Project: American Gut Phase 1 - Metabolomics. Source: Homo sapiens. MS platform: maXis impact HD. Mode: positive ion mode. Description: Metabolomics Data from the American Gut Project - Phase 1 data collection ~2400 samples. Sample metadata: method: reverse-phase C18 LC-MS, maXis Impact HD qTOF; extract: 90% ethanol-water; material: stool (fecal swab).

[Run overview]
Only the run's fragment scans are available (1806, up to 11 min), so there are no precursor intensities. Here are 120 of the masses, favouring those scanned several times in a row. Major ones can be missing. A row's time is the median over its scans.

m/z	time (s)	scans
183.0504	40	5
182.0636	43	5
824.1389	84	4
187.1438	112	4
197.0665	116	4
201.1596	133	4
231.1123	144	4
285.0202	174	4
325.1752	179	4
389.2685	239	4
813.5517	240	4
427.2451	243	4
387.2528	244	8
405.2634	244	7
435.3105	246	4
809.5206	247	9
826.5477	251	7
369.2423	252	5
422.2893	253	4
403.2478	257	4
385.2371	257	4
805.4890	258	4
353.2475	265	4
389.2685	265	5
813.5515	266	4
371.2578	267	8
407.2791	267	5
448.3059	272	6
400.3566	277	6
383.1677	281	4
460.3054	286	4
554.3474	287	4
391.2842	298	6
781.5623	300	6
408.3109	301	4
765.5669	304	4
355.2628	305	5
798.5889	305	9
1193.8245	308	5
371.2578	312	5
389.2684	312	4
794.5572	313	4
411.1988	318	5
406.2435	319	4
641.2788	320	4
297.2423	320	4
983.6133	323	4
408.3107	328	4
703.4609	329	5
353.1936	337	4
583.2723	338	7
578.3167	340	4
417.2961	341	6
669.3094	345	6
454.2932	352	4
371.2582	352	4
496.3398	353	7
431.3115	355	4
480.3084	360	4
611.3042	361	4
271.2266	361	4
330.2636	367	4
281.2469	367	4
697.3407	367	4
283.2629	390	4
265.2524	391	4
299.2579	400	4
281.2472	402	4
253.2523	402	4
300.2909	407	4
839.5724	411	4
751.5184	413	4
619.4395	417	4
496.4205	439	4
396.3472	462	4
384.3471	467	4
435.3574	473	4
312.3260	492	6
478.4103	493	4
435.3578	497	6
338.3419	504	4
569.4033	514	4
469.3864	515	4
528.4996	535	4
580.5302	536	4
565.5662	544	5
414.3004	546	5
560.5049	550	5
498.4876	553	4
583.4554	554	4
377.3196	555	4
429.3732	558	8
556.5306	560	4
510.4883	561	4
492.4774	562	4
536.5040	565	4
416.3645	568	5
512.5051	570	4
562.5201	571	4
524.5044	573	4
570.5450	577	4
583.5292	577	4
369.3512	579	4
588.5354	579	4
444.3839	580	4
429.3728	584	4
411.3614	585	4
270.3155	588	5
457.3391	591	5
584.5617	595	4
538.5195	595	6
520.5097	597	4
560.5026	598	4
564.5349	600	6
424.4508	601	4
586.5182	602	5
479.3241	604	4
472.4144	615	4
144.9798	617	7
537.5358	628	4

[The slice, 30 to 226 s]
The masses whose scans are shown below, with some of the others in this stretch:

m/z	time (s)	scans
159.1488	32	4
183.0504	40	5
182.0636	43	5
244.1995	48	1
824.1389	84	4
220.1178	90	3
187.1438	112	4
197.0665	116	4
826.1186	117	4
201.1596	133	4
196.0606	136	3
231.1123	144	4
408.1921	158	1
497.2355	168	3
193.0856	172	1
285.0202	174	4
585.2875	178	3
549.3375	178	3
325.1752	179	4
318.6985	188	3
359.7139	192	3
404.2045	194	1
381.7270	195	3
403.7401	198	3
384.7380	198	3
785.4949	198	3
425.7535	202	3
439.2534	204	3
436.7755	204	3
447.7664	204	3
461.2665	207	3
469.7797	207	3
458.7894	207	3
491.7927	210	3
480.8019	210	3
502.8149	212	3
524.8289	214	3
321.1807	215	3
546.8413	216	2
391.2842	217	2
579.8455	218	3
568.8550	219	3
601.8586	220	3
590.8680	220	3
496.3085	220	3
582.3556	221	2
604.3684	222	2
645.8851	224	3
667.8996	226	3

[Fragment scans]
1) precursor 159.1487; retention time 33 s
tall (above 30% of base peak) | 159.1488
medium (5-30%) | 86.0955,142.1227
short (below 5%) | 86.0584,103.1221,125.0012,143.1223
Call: C8H18N2O, seen as [M+H]+; assigned to C3:0 Cadaverine, CCC(=O)NCCCCCN. Estimated probability 0.97. Class: Carboxylic acids and derivatives.
Possible structures for C8H18N2O [M+H]+ (probability): 0.97 C3:0 Cadaverine, CCC(=O)NCCCCCN | 0.03 none of these
Assigned peaks: m/z 159.1488 precursor | m/z 142.1227 C8H16NO+ (NH3 lost) | m/z 103.1221 C5H15N2+ from *NCCCCCN | m/z 86.0955 C5H12N+ from *CCCCCN

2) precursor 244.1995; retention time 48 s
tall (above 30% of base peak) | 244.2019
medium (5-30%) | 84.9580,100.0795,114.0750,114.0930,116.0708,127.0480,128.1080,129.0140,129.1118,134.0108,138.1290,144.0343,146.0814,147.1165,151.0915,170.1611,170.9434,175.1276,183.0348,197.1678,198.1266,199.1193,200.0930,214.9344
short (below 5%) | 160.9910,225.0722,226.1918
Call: No annotation.

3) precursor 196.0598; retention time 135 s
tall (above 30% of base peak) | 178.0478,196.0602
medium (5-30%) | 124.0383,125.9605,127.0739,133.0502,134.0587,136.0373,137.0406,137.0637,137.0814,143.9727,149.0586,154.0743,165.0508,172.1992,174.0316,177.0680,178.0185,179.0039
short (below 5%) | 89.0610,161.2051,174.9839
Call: Best ion formula, uncertain: C9H10NO4+.

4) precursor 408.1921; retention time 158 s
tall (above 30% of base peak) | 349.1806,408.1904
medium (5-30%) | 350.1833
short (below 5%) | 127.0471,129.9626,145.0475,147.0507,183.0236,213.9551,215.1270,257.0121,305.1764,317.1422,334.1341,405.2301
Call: Ion C20H27FN3O5+; neutral C20H26FN3O5, RDBE 9; structure open.
Assigned peaks: m/z 408.1904 precursor | m/z 215.1270 C11H19O4+

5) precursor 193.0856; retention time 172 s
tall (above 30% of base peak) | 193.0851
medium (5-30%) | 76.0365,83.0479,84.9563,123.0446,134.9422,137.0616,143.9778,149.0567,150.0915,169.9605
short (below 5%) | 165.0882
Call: Best ion formula, uncertain: C11H13O3+.

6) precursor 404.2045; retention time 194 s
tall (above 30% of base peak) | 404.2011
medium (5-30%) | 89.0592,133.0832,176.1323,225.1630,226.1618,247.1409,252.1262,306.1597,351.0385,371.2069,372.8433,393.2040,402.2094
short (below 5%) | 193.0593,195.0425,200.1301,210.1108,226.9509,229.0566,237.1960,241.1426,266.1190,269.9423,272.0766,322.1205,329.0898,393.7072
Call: Best ion formula, uncertain: C20H31NNaO6+. Another ion of the same compound would help confirm this.

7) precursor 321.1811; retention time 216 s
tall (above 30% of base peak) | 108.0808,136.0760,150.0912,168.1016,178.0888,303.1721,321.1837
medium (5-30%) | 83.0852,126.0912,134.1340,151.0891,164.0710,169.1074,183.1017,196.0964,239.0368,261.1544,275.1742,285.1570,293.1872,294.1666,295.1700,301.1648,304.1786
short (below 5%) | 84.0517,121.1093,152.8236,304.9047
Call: Precursor loses CH2O2 to 275.1742. Small ions: 168.1016 C9H14NO2+, 150.0912 C9H12NO+, 126.0912 C7H12NO+, 108.0808 C7H10N+, 83.0852 C6H11+.

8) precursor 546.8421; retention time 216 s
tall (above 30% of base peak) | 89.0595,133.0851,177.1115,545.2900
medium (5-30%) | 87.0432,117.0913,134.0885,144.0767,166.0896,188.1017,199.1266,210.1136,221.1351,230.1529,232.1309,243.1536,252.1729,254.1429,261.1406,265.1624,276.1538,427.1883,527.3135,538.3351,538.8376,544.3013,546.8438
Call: Small ions: 117.0913 C6H13O2+, 89.0595 C4H9O2+, 87.0432 C4H7O2+.

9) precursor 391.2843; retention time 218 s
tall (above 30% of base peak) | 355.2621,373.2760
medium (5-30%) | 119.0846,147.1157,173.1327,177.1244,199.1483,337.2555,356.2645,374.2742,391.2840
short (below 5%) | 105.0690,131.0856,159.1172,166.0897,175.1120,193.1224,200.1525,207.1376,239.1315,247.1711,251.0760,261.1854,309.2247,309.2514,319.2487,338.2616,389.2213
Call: Ion formula C24H39O4+; adduct and structure open. A better scan would help confirm this.

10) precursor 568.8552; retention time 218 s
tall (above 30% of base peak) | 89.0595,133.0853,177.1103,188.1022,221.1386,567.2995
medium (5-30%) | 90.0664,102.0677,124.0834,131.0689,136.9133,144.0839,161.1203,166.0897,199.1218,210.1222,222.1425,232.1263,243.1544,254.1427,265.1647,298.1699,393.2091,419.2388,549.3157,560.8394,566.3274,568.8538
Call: Small ions: 133.0853 C6H13O3+, 89.0595 C4H9O2+.

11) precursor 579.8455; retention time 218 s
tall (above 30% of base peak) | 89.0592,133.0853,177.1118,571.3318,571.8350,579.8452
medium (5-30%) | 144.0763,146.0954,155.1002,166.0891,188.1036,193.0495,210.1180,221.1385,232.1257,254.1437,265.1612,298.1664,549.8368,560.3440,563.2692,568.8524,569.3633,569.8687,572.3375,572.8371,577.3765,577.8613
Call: Small ions: 146.0954 C10H12N+, 144.0763 C5H10N3O2+, 133.0853 C6H13O3+, 89.0592 C4H9O2+.

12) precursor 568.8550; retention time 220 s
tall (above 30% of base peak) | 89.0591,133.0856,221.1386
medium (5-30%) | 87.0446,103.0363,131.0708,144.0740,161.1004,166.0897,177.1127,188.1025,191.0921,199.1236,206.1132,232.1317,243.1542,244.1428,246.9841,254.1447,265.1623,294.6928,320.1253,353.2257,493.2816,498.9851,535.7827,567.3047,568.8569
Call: Small ions: 133.0856 C6H13O3+, 89.0591 C4H9O2+.

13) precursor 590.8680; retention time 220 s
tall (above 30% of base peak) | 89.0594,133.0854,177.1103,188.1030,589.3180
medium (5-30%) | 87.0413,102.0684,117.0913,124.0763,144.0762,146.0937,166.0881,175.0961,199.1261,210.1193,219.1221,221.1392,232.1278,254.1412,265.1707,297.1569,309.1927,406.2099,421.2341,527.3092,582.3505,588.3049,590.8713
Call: Small ions: 144.0762 C5H10N3O2+, 133.0854 C6H13O3+, 89.0594 C4H9O2+.

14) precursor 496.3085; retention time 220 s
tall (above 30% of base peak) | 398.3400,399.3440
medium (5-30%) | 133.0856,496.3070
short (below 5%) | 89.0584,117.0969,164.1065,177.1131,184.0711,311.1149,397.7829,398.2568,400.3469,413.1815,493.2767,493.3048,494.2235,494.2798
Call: C27H46NO5S+; most likely C27H45NO5S as [M+H]+. No structure assigned. A better scan would help confirm this. Estimated probability 0.75.
Possible structures for C27H45NO5S [M+H]+ (probability): 0.15 CC(C)CCCC(C)C1CCC2C3CC(=NO)C4=CC(OS(=O)(=O)O)CCC4(C)C3CCC12C | 0.85 none of these
Assigned peaks: m/z 496.3070 precursor | m/z 398.3400 C27H44NO+ (H2O4S lost)

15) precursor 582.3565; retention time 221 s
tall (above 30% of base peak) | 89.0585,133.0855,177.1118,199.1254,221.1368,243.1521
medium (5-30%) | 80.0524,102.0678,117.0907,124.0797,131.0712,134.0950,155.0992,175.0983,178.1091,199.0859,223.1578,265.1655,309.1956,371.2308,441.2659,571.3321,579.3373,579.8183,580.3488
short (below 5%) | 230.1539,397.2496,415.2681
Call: Small ions: 133.0855 C6H13O3+, 117.0907 C6H13O2+.

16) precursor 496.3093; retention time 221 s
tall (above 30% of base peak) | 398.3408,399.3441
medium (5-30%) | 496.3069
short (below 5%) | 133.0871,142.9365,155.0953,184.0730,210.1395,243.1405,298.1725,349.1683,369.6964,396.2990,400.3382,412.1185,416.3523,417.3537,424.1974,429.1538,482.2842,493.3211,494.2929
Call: Best ion formula, uncertain: C27H46NO5S+. Estimated probability 0.52. Class: Steroids and steroid derivatives.
Assigned peaks: m/z 496.3069 precursor | m/z 398.3408 C27H44NO+ (H2O4S lost)

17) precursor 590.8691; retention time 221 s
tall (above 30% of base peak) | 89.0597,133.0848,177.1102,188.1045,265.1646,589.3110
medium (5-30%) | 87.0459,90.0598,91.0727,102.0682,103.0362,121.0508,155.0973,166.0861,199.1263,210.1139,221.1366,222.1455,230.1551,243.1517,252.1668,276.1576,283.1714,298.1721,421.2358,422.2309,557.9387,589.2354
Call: Small ions: 166.0861 C9H12NO2+, 89.0597 C4H9O2+.

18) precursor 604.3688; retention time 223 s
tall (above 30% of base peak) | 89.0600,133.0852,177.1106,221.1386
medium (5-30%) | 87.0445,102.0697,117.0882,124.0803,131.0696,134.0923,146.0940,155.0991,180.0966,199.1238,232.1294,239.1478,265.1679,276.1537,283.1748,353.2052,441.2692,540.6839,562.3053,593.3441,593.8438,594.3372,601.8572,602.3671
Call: Ion formula C30H54NO11+; adduct and structure open. A better scan would help confirm this. Estimated probability 0.94.
Assigned peaks: m/z 441.2692 C20H41O10+ | m/z 283.1748 C12H27O7+ | m/z 239.1478 C10H23O6+ | m/z 177.1106 C8H17O4+ | m/z 133.0852 C6H13O3+ | m/z 131.0696 C6H11O3+ | m/z 89.0600 C4H9O2+ | m/z 87.0445 C4H7O2+

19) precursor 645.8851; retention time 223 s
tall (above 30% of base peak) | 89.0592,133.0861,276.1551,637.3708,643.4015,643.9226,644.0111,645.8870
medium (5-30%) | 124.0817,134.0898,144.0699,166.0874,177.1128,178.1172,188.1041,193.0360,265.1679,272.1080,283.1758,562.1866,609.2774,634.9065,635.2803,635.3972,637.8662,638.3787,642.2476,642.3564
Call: Small ions: 133.0861 C6H13O3+, 89.0592 C4H9O2+.

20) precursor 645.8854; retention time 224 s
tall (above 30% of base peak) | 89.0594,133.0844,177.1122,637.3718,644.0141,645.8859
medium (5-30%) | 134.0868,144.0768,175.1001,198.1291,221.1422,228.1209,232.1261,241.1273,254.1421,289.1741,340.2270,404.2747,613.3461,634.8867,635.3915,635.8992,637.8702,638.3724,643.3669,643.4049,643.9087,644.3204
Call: Small ions: 89.0594 C4H9O2+.

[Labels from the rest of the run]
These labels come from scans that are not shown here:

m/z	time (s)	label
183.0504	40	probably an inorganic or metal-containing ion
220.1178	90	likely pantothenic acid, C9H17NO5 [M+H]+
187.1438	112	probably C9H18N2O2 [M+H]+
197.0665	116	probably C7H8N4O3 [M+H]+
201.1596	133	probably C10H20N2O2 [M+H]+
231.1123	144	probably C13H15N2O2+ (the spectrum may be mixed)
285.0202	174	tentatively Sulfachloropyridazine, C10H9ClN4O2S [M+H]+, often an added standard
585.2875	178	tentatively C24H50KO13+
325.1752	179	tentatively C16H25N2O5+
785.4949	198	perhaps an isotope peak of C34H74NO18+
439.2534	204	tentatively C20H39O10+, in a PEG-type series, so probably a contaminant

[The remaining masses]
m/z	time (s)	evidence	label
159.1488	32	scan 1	C3:0 Cadaverine, C8H18N2O [M+H]+
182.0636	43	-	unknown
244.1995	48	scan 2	unknown
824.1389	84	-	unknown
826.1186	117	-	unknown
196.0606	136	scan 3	tentatively C9H10NO4+
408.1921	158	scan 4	C20H27FN3O5+
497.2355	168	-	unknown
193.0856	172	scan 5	tentatively C11H13O3+
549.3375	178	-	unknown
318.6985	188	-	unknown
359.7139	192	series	likely an ethoxylated polymer, in a series with steps of C2H4O
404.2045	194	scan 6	tentatively C20H31NNaO6+
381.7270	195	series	likely an ethoxylated polymer, in a series with steps of C2H4O
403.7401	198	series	likely an ethoxylated polymer, in a series with steps of C2H4O
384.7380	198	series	likely an ethoxylated polymer, in a series with steps of C2H4O
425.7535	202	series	likely an ethoxylated polymer, in a series with steps of C2H4O
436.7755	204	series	likely an ethoxylated polymer, in a series with steps of C2H4O
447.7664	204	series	likely an ethoxylated polymer, in a series with steps of C2H4O
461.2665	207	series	likely an ethoxylated polymer, in a series with steps of C2H4O
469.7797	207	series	likely an ethoxylated polymer, in a series with steps of C2H4O
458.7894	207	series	likely an ethoxylated polymer, in a series with steps of C2H4O
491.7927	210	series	likely an ethoxylated polymer, in a series with steps of C2H4O
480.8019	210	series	likely an ethoxylated polymer, in a series with steps of C2H4O
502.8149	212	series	likely an ethoxylated polymer, in a series with steps of C2H4O
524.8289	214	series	likely an ethoxylated polymer, in a series with steps of C2H4O
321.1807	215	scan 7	unknown
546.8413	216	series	likely an ethoxylated polymer, in a series with steps of C2H4O
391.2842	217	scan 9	probably C24H39O4+
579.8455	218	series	likely an ethoxylated polymer, in a series with steps of C2H4O
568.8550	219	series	likely an ethoxylated polymer, in a series with steps of C2H4O
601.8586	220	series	likely an ethoxylated polymer, in a series with steps of C2H4O
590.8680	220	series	likely an ethoxylated polymer, in a series with steps of C2H4O
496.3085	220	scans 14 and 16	probably C27H45NO5S [M+H]+
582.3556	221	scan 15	unknown
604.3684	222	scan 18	probably C30H54NO11+
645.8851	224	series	likely an ethoxylated polymer, in a series with steps of C2H4O
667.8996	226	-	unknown